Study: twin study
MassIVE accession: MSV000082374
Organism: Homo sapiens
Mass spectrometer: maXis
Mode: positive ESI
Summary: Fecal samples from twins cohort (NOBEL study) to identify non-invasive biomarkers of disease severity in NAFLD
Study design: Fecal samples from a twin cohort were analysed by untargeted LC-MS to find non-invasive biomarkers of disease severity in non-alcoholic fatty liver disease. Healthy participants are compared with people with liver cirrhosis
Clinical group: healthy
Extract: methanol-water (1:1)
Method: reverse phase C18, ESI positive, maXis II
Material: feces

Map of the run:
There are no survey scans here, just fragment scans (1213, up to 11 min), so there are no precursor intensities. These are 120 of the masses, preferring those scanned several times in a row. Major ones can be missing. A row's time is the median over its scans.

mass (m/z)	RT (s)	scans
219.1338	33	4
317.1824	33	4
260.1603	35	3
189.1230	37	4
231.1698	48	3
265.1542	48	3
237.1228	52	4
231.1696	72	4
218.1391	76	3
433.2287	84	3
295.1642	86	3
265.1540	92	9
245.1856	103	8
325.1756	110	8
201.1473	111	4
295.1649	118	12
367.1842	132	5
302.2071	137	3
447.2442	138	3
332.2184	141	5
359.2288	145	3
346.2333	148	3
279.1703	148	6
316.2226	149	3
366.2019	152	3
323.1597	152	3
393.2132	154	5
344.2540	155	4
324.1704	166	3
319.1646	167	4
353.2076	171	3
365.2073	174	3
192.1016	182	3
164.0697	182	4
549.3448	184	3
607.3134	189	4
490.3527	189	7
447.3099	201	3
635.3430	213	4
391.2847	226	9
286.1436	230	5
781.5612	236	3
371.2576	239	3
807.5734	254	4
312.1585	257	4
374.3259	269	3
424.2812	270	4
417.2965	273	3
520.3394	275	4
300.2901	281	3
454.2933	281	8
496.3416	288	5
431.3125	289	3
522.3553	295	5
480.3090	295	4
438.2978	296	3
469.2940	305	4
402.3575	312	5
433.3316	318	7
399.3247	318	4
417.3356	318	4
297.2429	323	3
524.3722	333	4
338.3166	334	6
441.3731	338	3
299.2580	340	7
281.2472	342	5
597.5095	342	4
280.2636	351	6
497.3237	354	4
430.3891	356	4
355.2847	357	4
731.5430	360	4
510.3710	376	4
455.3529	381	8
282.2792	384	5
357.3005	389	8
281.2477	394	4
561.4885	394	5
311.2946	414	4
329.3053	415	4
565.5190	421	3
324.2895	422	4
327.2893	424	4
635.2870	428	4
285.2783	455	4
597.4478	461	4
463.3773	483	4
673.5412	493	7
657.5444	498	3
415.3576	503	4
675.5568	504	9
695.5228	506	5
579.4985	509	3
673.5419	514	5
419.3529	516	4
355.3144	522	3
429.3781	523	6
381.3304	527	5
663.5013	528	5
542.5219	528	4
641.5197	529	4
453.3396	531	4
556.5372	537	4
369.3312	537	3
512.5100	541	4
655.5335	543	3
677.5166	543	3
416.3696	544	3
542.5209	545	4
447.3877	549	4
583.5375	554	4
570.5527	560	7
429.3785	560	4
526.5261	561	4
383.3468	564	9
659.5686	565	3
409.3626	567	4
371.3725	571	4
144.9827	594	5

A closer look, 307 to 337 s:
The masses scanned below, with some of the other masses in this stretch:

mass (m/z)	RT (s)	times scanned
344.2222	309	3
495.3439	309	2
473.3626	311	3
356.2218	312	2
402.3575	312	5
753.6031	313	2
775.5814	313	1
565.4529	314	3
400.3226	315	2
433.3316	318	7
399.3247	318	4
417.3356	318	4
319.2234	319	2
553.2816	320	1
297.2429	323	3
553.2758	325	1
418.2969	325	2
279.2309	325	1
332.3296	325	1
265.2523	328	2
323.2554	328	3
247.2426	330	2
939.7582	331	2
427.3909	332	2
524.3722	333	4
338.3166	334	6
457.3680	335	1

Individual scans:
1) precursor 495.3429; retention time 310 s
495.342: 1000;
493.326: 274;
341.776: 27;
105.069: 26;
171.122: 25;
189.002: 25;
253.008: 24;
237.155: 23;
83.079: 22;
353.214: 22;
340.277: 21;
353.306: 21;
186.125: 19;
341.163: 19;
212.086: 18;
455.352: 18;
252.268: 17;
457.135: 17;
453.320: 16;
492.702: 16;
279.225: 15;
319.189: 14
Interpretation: Tentative composition C30H48NaO4+.

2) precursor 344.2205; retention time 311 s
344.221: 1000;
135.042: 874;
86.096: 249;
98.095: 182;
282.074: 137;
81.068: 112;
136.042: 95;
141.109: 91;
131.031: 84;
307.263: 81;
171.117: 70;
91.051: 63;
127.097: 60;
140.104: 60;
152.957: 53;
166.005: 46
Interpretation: C21H30NO3+; most likely C21H29NO3 as [M+H]+. No structure assigned. (p = 0.90).
Possible structures for C21H29NO3 [M+H]+ (probability): Piperolein B, O=C(CCCCCCC=Cc1ccc2c(c1)OCO2)N1CCCCC1: 0.31; O=C(CCCCCCCC=Cc1ccc2c(c1)OCO2)N1CCCC1: 0.05; not listed: 0.64
Peak assignments: 344.221 precursor; 171.117 C13H15+; 135.042 C8H7O2+; 98.095 C6H12N+; 86.096 C5H12N+

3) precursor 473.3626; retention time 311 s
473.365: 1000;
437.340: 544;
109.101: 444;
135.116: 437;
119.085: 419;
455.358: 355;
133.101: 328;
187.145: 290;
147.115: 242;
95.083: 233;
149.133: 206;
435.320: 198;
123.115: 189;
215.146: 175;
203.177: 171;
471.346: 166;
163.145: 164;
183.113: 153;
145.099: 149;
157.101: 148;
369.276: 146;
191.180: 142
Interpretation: Losses from the precursor: 2 H2O to 437.340. Low-mass fragments fit 157.101 C12H13+, 147.115 C11H15+, 135.116 C10H15+, 133.101 C10H13+, 119.085 C9H11+, 109.101 C8H13+. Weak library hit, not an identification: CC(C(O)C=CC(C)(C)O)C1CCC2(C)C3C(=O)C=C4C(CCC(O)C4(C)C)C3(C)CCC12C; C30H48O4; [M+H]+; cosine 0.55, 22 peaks.

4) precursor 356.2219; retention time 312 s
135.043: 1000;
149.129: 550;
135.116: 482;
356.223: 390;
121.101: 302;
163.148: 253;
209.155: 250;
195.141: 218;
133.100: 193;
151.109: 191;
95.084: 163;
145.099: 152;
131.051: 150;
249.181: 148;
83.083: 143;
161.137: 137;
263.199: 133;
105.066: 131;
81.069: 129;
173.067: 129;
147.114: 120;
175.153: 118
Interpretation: Ion formula C22H30NO3+; adduct and structure open. This scan alone may not settle the call.

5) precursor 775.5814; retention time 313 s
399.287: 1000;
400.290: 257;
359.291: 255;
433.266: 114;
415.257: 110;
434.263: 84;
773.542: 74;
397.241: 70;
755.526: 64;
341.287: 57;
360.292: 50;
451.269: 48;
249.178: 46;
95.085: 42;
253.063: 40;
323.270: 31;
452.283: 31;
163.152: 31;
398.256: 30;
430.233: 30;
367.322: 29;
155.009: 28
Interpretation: Ion formula C48H80NaO6+; adduct and structure open. (p = 1.00).
Peak assignments: 415.257 C27H36NaO2+; 95.085 C7H11+

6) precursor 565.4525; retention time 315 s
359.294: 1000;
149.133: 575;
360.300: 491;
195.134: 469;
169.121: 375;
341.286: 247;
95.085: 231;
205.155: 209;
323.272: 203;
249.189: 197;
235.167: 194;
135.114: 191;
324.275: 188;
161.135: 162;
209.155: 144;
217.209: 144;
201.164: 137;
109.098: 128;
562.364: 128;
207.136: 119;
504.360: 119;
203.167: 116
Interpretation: Low-mass fragments fit 95.085 C7H11+.

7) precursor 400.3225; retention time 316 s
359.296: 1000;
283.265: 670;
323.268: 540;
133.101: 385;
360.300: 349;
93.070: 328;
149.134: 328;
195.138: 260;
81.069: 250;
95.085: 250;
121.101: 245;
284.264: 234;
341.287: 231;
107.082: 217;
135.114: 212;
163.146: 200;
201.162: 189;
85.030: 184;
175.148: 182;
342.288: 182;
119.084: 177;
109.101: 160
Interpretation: Ion formula C26H42NO2+; adduct and structure open. This scan alone may not settle the call.

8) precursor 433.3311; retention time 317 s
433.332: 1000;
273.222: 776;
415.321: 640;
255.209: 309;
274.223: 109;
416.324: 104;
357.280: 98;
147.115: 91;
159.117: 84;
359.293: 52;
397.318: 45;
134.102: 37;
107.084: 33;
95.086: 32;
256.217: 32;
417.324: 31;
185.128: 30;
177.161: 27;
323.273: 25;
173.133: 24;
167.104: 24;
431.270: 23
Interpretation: Ion formula C27H45O4+; adduct and structure open. This scan alone may not settle the call.

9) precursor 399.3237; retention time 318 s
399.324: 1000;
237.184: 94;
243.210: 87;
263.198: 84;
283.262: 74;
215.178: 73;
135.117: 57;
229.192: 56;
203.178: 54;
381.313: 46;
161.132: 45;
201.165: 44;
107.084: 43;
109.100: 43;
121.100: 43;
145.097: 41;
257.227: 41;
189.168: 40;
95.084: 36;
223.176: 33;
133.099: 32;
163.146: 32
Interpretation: Tentative composition C27H43O2+. (p = 0.57).
Peak assignments: 399.324 precursor; 381.313 C27H41O+ (H2O lost); 283.262 C18H35O2+; 263.198 C17H27O2+; 243.210 C18H27+; 237.184 C15H25O2+; 215.178 C16H23+; 203.178 C15H23+; 161.132 C12H17+; 135.117 C10H15+; 121.100 C9H13+; 109.100 C8H13+

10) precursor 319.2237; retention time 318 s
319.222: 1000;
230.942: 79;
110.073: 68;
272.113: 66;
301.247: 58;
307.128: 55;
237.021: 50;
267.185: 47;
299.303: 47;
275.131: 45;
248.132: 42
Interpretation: Ion formula C18H32NaO3+; adduct and structure open. This ion alone may not settle the call.

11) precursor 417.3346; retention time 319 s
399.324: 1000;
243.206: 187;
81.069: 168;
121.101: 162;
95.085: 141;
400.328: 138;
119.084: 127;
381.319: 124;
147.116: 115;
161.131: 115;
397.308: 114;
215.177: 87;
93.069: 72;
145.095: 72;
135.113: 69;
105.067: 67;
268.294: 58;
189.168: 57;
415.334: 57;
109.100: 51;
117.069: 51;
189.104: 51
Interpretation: C27H45O3+; most likely C27H44O3 as [M+H]+. No structure assigned. (p = 0.76).
Possible structures for C27H44O3 [M+H]+ (probability): Calcitriol, C=C1C(=CC=C2CCCC3(C)C2CCC3C(C)CCCC(C)(C)O)CC(O)CC1O: 0.25; 3-hydroxy-5-cholestenoic acid, CC(CCCC(C)C1CCC2C3CC=C4CC(O)CCC4(C)C3CCC12C)C(=O)O: 0.11; Secalciferol, C=C1CCC(O)CC1=CC=C1CCCC2(C)C1CCC2C(C)CCC(O)C(C)(C)O: 0.10; not listed: 0.54
Peak assignments: 399.324 C27H43O2+ (H2O lost); 215.177 C16H23+; 161.131 C12H17+; 147.116 C11H15+; 121.101 C9H13+; 119.084 C9H11+; 117.069 C9H9+; 109.100 C8H13+; 95.085 C7H11+; 93.069 C7H9+; 81.069 C6H9+

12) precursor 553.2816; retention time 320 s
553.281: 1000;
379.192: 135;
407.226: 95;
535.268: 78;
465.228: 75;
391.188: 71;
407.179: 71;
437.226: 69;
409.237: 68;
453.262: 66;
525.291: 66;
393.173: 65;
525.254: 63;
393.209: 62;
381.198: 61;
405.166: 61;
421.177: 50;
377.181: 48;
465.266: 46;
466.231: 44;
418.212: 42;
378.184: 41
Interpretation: Losses from the precursor: H2O to 535.268.

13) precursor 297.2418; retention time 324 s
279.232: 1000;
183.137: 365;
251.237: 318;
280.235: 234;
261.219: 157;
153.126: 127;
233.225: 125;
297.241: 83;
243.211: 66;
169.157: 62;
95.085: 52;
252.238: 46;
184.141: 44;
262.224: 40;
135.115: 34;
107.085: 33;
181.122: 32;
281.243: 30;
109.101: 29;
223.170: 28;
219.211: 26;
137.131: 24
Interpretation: C18H33O3+; most likely C18H32O3 as [M+H]+. No structure assigned. (p = 0.85).
Peak assignments: 297.241 precursor; 279.232 C18H31O2+ (H2O lost); 261.219 C18H29O+ (2 H2O lost); 233.225 C17H29+ (CH2O2 + H2O lost); 183.137 C11H19O2+; 169.157 C11H21O+; 153.126 C10H17O+; 95.085 C7H11+

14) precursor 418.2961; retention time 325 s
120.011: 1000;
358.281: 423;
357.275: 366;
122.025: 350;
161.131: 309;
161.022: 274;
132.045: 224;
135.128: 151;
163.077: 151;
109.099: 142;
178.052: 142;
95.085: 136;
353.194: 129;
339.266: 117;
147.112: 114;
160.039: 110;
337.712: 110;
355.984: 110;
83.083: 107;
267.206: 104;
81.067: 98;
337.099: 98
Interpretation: Low-mass fragments fit 161.131 C12H17+, 147.112 C6H15N2O2+, 95.085 C7H11+.

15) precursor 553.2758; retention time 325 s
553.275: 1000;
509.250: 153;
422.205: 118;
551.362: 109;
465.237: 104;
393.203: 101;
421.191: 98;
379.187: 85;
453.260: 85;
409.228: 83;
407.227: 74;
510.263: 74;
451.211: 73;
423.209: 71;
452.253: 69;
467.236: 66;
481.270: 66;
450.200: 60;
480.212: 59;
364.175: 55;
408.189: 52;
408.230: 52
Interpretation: Unknown.

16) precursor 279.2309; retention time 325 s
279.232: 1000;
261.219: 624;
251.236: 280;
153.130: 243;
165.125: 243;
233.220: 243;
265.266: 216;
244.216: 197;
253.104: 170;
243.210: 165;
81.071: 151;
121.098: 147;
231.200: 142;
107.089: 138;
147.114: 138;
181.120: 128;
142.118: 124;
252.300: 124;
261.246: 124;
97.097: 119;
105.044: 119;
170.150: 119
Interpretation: Ion formula C18H31O2+; adduct and structure open. Much of the strong signal is not assigned to this ion.

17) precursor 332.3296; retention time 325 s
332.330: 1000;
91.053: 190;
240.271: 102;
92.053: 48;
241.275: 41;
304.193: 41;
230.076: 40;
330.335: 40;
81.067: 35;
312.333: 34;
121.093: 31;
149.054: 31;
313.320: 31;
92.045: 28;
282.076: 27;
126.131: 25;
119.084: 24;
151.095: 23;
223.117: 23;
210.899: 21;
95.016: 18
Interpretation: [M]+ of C23H42N; a weak lead is Benzyl-dimethyl-tetradecylammonium, CCCCCCCCCCCCCC[N+](C)(C)Cc1ccccc1 or something close to it.

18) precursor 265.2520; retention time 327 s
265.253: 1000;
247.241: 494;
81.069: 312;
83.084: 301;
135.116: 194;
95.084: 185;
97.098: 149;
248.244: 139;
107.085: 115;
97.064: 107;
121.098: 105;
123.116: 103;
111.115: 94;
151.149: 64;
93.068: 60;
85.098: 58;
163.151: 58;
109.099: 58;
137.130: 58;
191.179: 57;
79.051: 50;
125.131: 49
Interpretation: Ion formula C18H33O+; adduct and structure open. This scan alone may not settle the call. (p = 0.98).
Peak assignments: 265.253 precursor; 247.241 C18H31+ (H2O lost); 191.179 C14H23+ (C4H10O lost); 135.116 C10H15+; 125.131 C9H17+; 123.116 C9H15+; 107.085 C8H11+; 97.064 C6H9O+; 81.069 C6H9+

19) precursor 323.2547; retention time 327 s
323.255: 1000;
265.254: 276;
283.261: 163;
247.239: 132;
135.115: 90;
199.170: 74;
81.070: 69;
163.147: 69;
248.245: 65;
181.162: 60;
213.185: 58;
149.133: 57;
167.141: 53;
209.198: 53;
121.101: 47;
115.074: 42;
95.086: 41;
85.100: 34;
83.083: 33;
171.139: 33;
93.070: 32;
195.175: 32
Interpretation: Tentative composition C18H36NaO3+. (p = 0.85).
Peak assignments: 323.255 precursor; 283.261 C18H35O2+ (HNaO lost); 213.185 C13H25O2+; 167.141 C11H19O+; 163.147 C12H19+; 121.101 C9H13+; 95.086 C7H11+; 93.070 C7H9+; 85.100 C6H13+; 81.070 C6H9+

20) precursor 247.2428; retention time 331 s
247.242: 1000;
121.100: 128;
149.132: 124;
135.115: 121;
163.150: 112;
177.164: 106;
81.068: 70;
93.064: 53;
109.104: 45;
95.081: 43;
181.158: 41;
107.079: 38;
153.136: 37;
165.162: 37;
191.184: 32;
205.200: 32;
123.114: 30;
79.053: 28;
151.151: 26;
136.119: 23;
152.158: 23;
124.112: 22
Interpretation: Tentative composition C18H31+. This scan alone may not settle the call.

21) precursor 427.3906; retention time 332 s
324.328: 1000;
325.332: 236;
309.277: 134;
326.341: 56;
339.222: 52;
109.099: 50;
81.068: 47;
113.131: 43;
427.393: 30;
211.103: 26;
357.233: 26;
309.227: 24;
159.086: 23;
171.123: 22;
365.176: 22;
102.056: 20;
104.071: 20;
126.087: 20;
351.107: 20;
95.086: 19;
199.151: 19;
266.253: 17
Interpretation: Tentative composition C25H51N2O3+. This scan alone may not settle the call.

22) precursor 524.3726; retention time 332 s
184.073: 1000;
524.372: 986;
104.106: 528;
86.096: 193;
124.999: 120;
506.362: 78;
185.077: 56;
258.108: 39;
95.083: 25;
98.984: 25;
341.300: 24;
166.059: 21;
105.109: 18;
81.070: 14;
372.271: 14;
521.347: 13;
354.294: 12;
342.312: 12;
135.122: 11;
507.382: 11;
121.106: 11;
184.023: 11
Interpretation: Lipid: LPC 18:0 (C26H54NO7P, [M+H]+).
Peak assignments: 524.372 precursor; 184.073 C5H15NO4P+; 124.999 C2H6O4P+; 104.106 C5H14NO+; 86.096 C5H12N+

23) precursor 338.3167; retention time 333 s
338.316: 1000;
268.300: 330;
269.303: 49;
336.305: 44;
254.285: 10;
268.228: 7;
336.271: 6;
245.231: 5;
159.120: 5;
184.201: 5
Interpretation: Formula candidates: C20H40N3O+, score 0.33.

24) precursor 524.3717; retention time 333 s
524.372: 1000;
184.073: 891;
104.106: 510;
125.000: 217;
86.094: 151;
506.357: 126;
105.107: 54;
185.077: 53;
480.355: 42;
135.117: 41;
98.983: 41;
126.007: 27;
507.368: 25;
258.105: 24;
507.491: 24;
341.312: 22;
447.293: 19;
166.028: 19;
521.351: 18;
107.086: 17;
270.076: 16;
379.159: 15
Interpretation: Level 3: LPC 18:0 | C26H54NO7P | [M+H]+.
Peak assignments: 524.372 precursor; 506.357 C26H53NO6P+ (H2O lost); 184.073 C5H15NO4P+; 135.117 C10H15+; 125.000 C2H6O4P+; 104.106 C5H14NO+; 98.983 H4O4P+

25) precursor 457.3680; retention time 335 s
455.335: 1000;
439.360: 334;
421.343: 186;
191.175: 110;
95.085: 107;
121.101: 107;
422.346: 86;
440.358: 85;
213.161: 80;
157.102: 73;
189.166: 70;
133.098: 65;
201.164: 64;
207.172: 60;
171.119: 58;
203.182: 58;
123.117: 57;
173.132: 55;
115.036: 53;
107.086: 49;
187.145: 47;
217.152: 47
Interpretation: Ion formula C30H49O3+; adduct and structure open. Much of the strong signal is not assigned to this ion.

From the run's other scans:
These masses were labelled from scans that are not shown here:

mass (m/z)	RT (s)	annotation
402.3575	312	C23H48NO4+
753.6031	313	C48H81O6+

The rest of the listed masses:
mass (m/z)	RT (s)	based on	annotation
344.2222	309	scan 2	probably C21H29NO3 [M+H]+
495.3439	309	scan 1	tentatively C30H48NaO4+
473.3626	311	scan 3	no label
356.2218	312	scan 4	probably C22H30NO3+
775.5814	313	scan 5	C48H80NaO6+
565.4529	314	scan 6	no label
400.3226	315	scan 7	probably C26H42NO2+
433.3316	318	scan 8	probably C27H45O4+
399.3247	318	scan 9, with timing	probably [M+H-H2O]+ of the molecule that gives 417.3356 (C27H44O3)
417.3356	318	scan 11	probably C27H44O3 [M+H]+
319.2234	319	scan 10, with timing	probably [M+Na]+ of the molecule that gives 297.2429 (C18H32O3)
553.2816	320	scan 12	no label
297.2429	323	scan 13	probably C18H32O3 [M+H]+
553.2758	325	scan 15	no label
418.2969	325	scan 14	no label
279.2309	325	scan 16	probably C18H31O2+ (the spectrum may be mixed)
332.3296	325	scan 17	tentatively Benzyl-dimethyl-tetradecylammonium or an isomer, C23H42N [M]+, usually a lab contaminant
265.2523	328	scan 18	probably C18H33O+
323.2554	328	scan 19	tentatively C18H36NaO3+
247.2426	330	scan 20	tentatively C18H31+
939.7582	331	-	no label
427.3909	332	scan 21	tentatively C25H51N2O3+
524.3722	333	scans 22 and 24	LPC 18:0, C26H54NO7P [M+H]+
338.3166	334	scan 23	no label
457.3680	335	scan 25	probably C30H49O3+ (the spectrum may be mixed)

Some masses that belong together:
- At 318 s, 2 masses probably come from one molecule, C27H44O3: 417.3356 [M+H]+ and 399.3247 [M+H-H2O]+.
- At 323 s, 2 masses probably come from one molecule, C18H32O3: 297.2429 [M+H]+ and 319.2234 [M+Na]+.